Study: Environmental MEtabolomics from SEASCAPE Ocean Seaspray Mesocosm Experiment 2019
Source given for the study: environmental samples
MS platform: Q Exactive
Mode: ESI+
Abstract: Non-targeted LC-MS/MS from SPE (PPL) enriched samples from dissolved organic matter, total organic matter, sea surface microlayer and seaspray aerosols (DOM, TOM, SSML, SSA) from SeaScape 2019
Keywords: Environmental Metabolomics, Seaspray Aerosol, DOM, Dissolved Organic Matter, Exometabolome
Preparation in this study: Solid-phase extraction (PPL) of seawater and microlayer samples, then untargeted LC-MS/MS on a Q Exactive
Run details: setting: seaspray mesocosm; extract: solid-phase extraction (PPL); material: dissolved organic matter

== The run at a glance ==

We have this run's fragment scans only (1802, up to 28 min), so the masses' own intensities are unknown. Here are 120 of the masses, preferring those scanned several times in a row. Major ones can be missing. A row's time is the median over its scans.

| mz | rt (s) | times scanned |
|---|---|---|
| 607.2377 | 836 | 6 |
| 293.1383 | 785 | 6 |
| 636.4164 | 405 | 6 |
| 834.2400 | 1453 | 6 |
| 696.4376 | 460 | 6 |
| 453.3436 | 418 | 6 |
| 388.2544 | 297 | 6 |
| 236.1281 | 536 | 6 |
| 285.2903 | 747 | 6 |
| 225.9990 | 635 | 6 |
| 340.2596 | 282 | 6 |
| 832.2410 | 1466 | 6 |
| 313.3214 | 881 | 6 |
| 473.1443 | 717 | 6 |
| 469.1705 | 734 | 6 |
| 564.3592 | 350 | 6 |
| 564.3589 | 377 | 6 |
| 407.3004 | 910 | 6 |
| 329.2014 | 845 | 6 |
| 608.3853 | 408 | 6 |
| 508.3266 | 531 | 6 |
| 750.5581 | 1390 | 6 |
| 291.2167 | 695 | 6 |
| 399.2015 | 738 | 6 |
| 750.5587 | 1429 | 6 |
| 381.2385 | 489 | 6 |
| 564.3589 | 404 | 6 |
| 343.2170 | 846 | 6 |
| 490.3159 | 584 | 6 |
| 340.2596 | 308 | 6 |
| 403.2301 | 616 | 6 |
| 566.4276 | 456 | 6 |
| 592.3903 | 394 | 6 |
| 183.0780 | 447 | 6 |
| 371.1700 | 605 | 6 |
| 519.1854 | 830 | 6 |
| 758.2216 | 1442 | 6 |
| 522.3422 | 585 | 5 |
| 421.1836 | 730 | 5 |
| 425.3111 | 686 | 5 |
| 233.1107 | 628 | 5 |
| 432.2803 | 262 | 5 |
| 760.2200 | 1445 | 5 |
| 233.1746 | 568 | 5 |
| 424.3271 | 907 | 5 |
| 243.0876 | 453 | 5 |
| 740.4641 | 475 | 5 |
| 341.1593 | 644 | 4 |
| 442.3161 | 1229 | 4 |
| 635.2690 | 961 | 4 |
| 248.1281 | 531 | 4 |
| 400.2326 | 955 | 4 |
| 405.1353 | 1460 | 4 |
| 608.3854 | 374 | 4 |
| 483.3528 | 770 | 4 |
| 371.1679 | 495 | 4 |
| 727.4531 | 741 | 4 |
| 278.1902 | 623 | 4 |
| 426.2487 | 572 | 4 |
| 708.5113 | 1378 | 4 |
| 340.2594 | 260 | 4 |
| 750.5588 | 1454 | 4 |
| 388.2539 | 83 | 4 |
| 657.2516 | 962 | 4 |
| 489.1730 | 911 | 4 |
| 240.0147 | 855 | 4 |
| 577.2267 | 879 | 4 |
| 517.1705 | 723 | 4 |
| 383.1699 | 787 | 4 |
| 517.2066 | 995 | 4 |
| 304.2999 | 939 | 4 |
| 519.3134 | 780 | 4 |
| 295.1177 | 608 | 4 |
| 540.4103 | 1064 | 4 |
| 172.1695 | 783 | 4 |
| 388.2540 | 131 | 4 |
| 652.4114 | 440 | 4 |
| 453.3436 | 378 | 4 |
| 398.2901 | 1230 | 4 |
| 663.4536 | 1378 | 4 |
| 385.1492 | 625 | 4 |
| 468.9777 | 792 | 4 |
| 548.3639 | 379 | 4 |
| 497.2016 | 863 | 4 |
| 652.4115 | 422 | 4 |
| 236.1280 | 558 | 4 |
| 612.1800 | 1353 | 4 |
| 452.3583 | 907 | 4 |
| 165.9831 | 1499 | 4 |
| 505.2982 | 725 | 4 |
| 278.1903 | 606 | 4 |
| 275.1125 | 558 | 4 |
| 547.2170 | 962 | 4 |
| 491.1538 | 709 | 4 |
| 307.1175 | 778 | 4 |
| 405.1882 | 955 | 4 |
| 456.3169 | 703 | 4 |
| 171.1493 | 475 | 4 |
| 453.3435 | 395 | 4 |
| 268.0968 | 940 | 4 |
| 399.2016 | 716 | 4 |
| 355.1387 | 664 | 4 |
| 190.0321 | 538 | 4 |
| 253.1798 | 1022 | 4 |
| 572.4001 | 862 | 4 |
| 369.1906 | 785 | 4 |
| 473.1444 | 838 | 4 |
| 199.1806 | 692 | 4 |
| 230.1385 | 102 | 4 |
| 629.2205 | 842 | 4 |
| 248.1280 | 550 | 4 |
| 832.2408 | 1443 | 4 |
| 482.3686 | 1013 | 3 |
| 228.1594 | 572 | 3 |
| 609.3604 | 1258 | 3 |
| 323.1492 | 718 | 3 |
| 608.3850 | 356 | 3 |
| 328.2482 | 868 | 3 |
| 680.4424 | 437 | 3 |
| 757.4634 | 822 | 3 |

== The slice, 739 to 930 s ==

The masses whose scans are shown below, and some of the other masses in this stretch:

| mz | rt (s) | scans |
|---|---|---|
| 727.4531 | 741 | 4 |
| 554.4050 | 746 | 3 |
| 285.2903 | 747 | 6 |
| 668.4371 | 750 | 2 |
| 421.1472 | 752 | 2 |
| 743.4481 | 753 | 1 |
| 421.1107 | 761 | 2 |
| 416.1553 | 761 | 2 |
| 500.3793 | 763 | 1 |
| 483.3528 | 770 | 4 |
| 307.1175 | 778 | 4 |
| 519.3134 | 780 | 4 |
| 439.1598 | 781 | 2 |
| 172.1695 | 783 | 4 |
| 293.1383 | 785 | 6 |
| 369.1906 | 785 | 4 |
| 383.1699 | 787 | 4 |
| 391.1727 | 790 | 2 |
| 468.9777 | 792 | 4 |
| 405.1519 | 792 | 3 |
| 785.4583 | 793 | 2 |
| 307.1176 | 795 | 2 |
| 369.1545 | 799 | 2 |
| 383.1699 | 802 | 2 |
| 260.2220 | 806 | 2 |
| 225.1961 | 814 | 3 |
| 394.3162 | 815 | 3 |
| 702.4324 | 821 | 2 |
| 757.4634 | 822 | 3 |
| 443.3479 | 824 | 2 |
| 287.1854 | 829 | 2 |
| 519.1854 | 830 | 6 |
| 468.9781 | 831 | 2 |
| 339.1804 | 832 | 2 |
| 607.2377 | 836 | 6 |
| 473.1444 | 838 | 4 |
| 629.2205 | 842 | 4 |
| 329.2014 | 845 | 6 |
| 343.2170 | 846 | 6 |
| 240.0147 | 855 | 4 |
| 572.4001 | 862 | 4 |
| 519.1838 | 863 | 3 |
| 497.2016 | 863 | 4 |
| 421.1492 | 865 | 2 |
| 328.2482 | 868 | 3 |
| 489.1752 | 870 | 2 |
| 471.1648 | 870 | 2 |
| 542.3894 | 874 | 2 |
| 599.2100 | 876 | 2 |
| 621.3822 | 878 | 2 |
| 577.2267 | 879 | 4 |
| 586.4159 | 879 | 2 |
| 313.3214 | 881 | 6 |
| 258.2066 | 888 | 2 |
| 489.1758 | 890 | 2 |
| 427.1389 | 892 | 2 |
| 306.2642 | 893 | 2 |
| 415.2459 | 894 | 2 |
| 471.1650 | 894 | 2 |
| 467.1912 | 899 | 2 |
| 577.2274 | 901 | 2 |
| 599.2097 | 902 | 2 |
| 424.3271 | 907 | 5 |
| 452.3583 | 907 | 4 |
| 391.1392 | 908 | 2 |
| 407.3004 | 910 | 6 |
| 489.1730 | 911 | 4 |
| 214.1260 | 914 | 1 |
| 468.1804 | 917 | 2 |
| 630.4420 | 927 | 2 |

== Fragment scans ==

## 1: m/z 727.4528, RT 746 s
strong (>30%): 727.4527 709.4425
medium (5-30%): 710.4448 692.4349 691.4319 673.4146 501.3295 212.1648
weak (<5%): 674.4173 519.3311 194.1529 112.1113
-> Losses from the precursor: H2O to 709.4425, 2 H2O to 691.4319. C41H63N2O9+; most likely C41H62N2O9 as [M+H]+. No structure assigned.

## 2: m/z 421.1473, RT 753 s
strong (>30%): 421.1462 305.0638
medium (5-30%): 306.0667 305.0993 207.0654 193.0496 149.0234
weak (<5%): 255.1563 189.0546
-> C19H26NaO9+; most likely C19H26O9 as [M+Na]+. No structure assigned.

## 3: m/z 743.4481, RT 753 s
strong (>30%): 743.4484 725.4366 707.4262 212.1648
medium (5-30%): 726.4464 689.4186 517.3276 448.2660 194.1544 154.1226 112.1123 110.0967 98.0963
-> Losses from the precursor: H2O to 725.4366, 2 H2O to 707.4262. Tentative composition C41H63N2O10+.

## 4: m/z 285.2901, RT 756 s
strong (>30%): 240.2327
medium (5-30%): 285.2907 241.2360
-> Losses from the precursor: C2H7N to 240.2327. C17H37N2O+; most likely C17H36N2O as [M+H]+. No structure assigned.
Candidates for C17H36N2O [M+H]+, with the chance of each:
  30% N-[3-(Dimethylamino)propyl]dodecanamide, CCCCCCCCCCCC(=O)NCCCN(C)C
  5% N-[2-(dimethylamino)ethyl]tridecanamide, CCCCCCCCCCCCC(=O)NCCN(C)C
  4% N-[3-(ethylamino)propyl]dodecanamide, CCCCCCCCCCCC(=O)NCCCNCC
  61% something else

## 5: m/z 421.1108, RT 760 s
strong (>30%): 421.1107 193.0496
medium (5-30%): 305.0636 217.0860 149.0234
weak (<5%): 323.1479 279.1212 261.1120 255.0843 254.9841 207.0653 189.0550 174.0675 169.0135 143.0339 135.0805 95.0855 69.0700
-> C18H22NaO10+; most likely C18H22O10 as [M+Na]+. No structure assigned. Another ion of the same compound would help confirm this.

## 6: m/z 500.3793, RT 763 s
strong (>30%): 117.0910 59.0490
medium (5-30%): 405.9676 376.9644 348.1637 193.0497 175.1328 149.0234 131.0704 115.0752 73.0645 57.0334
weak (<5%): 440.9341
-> [M+NH4]+ of C24H50O9, probably PPG (8), CC(O)COC(C)COC(C)COC(C)COC(C)COC(C)COC(C)COC(C)CO. Class: Organooxygen compounds.
Candidates for C24H50O9 [M+NH4]+, with the chance of each:
  78% PPG (8), CC(O)COC(C)COC(C)COC(C)COC(C)COC(C)COC(C)COC(C)CO
  22% something else

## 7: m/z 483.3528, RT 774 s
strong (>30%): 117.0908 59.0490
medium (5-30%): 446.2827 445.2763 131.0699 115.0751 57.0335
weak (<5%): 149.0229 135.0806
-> [M+H]+ of C24H50O9, probably PPG (8), CC(O)COC(C)COC(C)COC(C)COC(C)COC(C)COC(C)COC(C)CO. Class: Organooxygen compounds.
Candidates for C24H50O9 [M+H]+, with the chance of each:
  73% PPG (8), CC(O)COC(C)COC(C)COC(C)COC(C)COC(C)COC(C)COC(C)CO
  4% CC(O)COC(C)COC(C)COC(C)COCC(C)OCC(C)OCC(C)OCC(C)O
  4% CC(O)COCC(C)OC(C)(C)OC(C)COCC(C)OC(C)(C)OC(C)COCC(C)O
  19% something else

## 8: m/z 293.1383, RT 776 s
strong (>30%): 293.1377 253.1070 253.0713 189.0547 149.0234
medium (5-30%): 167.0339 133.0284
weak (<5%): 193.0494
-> Tentative composition C16H21O5+.

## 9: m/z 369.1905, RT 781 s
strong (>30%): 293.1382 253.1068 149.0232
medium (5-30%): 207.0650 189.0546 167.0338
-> C19H29O7+; most likely C19H28O7 as [M+H]+. No structure assigned.

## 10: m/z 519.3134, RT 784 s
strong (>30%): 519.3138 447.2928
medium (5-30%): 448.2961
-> C24H48NaO10+; most likely C24H48O10 as [M+Na]+. No structure assigned. Class: Carboxylic acids and derivatives.
Candidates for C24H48O10 [M+Na]+, with the chance of each:
  22% CC(O)COC(C)COC(C)COC(C)COC(C)COC(C)COC(C)COCCC(=O)O
  4% CC(O)COC(C)COC(C)COC(C)COC(C)COC(C)COC(C)COC(C)C(=O)O (in silico)
  3% CCCCCCCOCCOCCOCCOCCOCCOCCOCCOCCC(=O)O
  3% CC(CO)OCC(C)OCC(C)OCC(C)OCC(C)OCC(C)OCC(C)OCCC(=O)O (in silico)
  68% something else

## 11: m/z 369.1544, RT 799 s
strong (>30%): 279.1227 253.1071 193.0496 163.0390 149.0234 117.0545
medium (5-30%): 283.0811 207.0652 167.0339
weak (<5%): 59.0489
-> C18H25O8+; most likely C18H24O8 as [M+H]+. No structure assigned. Class: Benzene and substituted derivatives.

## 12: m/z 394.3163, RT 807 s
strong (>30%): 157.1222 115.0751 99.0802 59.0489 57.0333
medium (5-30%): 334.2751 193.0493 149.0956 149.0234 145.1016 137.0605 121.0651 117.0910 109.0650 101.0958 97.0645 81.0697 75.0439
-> C20H44NO6+; most likely C20H40O6 as [M+NH4]+. No structure assigned. Class: Organooxygen compounds.
Candidates for C20H40O6 [M+NH4]+, with the chance of each:
  8% C=CCOCC(C)OCC(C)OCC(C)OCC(C)OCC(C)OCC (in silico)
  4% C=CCOC(C)COC(C)COC(C)COC(C)COC(C)COCC (in silico)
  88% something else

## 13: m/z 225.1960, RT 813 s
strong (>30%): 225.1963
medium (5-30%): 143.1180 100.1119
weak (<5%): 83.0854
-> Best structure, with high confidence: Dicyclohexylurea, O=C(NC1CCCCC1)NC1CCCCC1 (C13H24N2O, [M+H]+). Class: Organic carbonic acids and derivatives.
Candidates for C13H24N2O [M+H]+, with the chance of each:
  98% Dicyclohexylurea, O=C(NC1CCCCC1)NC1CCCCC1
  2% something else

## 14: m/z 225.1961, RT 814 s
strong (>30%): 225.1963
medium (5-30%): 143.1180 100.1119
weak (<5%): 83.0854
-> Best structure, with high confidence: Dicyclohexylurea, O=C(NC1CCCCC1)NC1CCCCC1 (C13H24N2O, [M+H]+). Class: Organic carbonic acids and derivatives.
Candidates for C13H24N2O [M+H]+, with the chance of each:
  98% Dicyclohexylurea, O=C(NC1CCCCC1)NC1CCCCC1
  2% something else

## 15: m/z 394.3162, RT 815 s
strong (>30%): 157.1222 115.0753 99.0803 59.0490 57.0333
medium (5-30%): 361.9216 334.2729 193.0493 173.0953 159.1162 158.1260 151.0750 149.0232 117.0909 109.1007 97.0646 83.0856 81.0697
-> C20H44NO6+; most likely C20H40O6 as [M+NH4]+. No structure assigned. Class: Organooxygen compounds.
Candidates for C20H40O6 [M+NH4]+, with the chance of each:
  8% C=CCOCC(C)OCC(C)OCC(C)OCC(C)OCC(C)OCC (in silico)
  4% C=CCOC(C)COC(C)COC(C)COC(C)COC(C)COCC (in silico)
  88% something else

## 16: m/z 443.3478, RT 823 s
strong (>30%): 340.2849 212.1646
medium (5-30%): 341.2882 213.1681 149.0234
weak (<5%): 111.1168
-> Formula C24H46N2O5 ([M+H]+), rings plus double bonds: 3. No structure assigned.

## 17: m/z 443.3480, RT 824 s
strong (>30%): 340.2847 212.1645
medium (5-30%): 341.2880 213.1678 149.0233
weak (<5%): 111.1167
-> Ranked ion formulas (unconfirmed): C24H47N2O5+, score 0.88. If right, neutral C24H46N2O5, [M+H]+. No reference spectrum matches.

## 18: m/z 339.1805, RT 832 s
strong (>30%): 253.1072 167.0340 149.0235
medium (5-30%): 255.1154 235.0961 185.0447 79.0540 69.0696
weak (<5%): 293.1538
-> C18H27O6+; most likely C18H26O6 as [M+H]+. No structure assigned. Class: Benzene and substituted derivatives.
Candidates for C18H26O6 [M+H]+, with the chance of each:
  29% bis(3-hydroxy-2,2-dimethylpropyl) benzene-1,4-dicarboxylate, CC(C)(CO)COC(=O)c1ccc(C(=O)OCC(C)(C)CO)cc1
  19% bis(5-hydroxypentyl) benzene-1,4-dicarboxylate, O=C(OCCCCCO)c1ccc(C(=O)OCCCCCO)cc1
  52% something else

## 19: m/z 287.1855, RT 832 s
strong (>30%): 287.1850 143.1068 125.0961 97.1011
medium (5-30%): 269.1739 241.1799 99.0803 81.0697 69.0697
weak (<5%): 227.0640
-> Level 3: related to the [M+H]+ ion of Gemcabene, CC(C)(CCCCOCCCCC(C)(C)C(=O)O)C(=O)O, with -CH4 (-16.0313 Da). Likely C15H26O5, observed as [M+H]+. The link is tentative.

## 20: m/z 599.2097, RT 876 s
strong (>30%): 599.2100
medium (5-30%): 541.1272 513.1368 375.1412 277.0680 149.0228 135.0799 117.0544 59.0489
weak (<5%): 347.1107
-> C29H36NaO12+; most likely C29H36O12 as [M+Na]+. No structure assigned.

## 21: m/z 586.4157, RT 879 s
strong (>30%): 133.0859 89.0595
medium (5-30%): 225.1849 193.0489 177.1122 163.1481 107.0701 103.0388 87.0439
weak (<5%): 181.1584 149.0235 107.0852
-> C28H60NO11+; most likely C28H56O11 as [M+NH4]+. No structure assigned.

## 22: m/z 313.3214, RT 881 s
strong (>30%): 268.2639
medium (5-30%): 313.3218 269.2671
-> Losses from the precursor: C2H7N to 268.2639. Likely N-[3-(dimethylamino)propyl]tetradecanamide, CCCCCCCCCCCCCC(=O)NCCCN(C)C or a close isomer (C19H40N2O, [M+H]+). Class: Fatty Acyls.

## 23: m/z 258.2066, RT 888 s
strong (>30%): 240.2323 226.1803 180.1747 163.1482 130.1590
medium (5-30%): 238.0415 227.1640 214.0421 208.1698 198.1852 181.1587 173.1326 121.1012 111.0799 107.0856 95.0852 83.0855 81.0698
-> Ion formula C14H28NO3+; adduct and structure open.

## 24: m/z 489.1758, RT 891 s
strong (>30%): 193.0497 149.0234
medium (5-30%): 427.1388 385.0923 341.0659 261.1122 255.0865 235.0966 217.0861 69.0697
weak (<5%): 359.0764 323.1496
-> Ion formula C25H29O10+; adduct and structure open.

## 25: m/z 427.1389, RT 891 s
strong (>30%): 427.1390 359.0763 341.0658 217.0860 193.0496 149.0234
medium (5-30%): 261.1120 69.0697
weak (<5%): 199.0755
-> C23H23O8+; most likely C23H22O8 as [M+H]+. No structure assigned.

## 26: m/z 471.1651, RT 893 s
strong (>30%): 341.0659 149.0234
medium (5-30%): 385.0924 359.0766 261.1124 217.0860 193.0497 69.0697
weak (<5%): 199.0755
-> Tentative composition C25H27O9+. Possibly formed in the source.

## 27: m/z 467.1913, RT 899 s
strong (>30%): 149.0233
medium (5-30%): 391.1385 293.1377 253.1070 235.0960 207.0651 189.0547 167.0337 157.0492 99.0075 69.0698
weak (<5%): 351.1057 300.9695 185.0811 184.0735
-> Ion formula C23H31O10+; adduct and structure open.

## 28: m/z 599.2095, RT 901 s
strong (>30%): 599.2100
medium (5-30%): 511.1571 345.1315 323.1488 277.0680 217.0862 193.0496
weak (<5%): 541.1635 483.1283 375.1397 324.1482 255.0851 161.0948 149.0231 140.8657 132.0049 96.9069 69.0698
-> C29H36NaO12+; most likely C29H36O12 as [M+Na]+. No structure assigned.
Candidates for C29H36O12 [M+Na]+, with the chance of each:
  16% CC(C)(COC(=O)c1ccc(C(=O)OCCOCCO)cc1)COC(=O)c1ccc(C(=O)OCCOCCO)cc1 (in silico)
  84% something else

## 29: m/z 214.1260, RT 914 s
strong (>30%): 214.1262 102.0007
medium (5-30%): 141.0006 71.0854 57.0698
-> Best structure, with high confidence: Octhilinone, CCCCCCCCn1sccc1=O (C11H19NOS, [M+H]+). Class: Heteroaromatic compounds.
Candidates for C11H19NOS [M+H]+, with the chance of each:
  91% Octhilinone, CCCCCCCCn1sccc1=O
  9% something else

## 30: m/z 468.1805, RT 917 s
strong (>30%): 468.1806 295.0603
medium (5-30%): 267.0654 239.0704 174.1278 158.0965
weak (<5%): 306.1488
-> C29H26NO5+; most likely C29H25NO5 as [M+H]+. No structure assigned.

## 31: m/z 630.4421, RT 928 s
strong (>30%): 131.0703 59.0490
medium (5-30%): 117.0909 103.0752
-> C30H64NO12+; most likely C30H60O12 as [M+NH4]+. No structure assigned.
Candidates for C30H60O12 [M+NH4]+, with the chance of each:
  11% CC(O)COC(C)COC(C)COC(C)COC(C)COC(C)COC(C)COC(C)COC(C)COC(C)C(=O)O (in silico)
  4% CC(O)COC(C)COC(C)COC(C)COC(C)COC(C)COC(C)COC(C)COC(C)COCCC(=O)O
  85% something else

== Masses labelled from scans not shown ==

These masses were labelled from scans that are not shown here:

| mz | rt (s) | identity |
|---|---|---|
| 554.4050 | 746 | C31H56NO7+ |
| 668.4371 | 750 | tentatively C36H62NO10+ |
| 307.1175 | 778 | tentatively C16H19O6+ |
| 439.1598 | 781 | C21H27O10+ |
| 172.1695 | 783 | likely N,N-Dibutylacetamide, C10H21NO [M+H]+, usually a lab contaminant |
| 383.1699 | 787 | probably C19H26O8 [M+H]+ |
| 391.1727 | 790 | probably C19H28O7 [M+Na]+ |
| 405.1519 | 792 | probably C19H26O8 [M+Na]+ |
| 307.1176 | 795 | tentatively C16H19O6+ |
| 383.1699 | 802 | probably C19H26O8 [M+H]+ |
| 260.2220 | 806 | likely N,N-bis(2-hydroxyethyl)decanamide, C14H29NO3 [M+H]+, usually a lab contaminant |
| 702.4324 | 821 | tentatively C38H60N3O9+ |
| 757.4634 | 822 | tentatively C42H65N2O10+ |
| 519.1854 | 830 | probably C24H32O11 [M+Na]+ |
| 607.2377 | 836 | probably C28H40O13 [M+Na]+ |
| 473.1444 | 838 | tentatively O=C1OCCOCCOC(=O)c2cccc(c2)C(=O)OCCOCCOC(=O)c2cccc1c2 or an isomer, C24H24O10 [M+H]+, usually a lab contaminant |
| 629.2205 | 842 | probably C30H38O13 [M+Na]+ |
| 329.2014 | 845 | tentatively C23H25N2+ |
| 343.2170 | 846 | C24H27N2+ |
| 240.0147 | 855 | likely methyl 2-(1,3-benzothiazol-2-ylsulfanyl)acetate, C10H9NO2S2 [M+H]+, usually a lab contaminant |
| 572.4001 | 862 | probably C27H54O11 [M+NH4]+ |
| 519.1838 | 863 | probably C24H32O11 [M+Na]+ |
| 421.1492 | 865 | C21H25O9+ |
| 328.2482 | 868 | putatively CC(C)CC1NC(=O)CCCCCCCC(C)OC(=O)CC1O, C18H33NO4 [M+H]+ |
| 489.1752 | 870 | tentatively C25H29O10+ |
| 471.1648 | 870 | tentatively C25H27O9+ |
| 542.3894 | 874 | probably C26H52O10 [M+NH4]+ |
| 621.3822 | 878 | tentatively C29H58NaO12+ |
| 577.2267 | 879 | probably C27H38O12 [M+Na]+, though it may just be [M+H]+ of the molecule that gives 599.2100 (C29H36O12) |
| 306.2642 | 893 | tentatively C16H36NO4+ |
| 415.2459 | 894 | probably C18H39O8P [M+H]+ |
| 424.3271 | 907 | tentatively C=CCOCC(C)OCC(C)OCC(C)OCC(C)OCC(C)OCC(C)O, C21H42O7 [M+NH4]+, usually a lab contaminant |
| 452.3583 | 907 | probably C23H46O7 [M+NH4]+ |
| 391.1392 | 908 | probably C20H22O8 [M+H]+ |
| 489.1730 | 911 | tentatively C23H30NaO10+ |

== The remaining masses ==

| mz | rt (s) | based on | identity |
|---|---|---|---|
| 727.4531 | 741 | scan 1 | probably C41H62N2O9 [M+H]+ |
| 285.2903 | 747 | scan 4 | probably C17H36N2O [M+H]+ |
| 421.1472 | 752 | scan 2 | probably C19H26O9 [M+Na]+ |
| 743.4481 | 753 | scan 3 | tentatively C41H63N2O10+ |
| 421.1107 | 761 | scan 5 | probably C18H22O10 [M+Na]+ |
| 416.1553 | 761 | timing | probably [M+NH4]+ of the molecule that gives 421.1107 (C18H22O10) |
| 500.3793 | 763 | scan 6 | likely PPG (8), C24H50O9 [M+NH4]+, usually a lab contaminant |
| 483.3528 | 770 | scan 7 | likely PPG (8), C24H50O9 [M+H]+, usually a lab contaminant |
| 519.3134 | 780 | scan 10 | probably C24H48O10 [M+Na]+ |
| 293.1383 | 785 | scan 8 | tentatively C16H21O5+ |
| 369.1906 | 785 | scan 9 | probably C19H28O7 [M+H]+ |
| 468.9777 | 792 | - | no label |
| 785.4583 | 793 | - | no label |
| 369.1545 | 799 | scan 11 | probably C18H24O8 [M+H]+ |
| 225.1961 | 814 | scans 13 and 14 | Dicyclohexylurea, C13H24N2O [M+H]+, usually a lab contaminant |
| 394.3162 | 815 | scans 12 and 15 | probably C20H40O6 [M+NH4]+ |
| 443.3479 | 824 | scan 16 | probably C24H46N2O5 [M+H]+ |
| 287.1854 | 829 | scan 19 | probably C15H26O5 [M+H]+ |
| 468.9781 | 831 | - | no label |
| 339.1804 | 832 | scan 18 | probably C18H26O6 [M+H]+ |
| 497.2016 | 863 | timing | probably [M+H]+ of the molecule that gives 519.1838 (C24H32O11) |
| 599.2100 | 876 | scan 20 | probably C29H36O12 [M+Na]+ |
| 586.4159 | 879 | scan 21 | probably C28H56O11 [M+NH4]+ |
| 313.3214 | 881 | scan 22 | likely N-[3-(dimethylamino)propyl]tetradecanamide or an isomer, C19H40N2O [M+H]+, usually a lab contaminant |
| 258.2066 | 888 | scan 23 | C14H28NO3+ |
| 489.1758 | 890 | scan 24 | C25H29O10+ |
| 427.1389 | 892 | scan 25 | probably C23H22O8 [M+H]+ |
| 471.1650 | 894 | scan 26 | tentatively C25H27O9+ |
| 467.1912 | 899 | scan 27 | C23H31O10+ |
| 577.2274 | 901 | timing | probably [M+H]+ of the molecule that gives 599.2097 (C29H36O12) |
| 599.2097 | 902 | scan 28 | probably C29H36O12 [M+Na]+ |
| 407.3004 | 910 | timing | probably [M+H]+ of the molecule that gives 424.3271 (tentatively C=CCOCC(C)OCC(C)OCC(C)OCC(C)OCC(C)OCC(C)O), usually a lab contaminant |
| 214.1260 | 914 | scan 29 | Octhilinone, C11H19NOS [M+H]+, usually a lab contaminant |
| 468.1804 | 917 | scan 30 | probably C29H25NO5 [M+H]+ |
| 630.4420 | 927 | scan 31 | probably C30H60O12 [M+NH4]+ |

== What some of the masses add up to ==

- At 761 s, 2 masses probably come from one molecule, C18H22O10: 421.1107 [M+Na]+ and 416.1553 [M+NH4]+.
- At 863 s, 2 masses probably come from one molecule, C24H32O11: 519.1838 [M+Na]+ and 497.2016 [M+H]+.
- At 902 s, 2 masses probably come from one molecule, C29H36O12: 599.2097 [M+Na]+ and 577.2274 [M+H]+.
- At 907 s, 2 masses probably come from one molecule, tentatively C=CCOCC(C)OCC(C)OCC(C)OCC(C)OCC(C)OCC(C)O (C21H42O7), usually a lab contaminant: 424.3271 [M+NH4]+ and 407.3004 [M+H]+.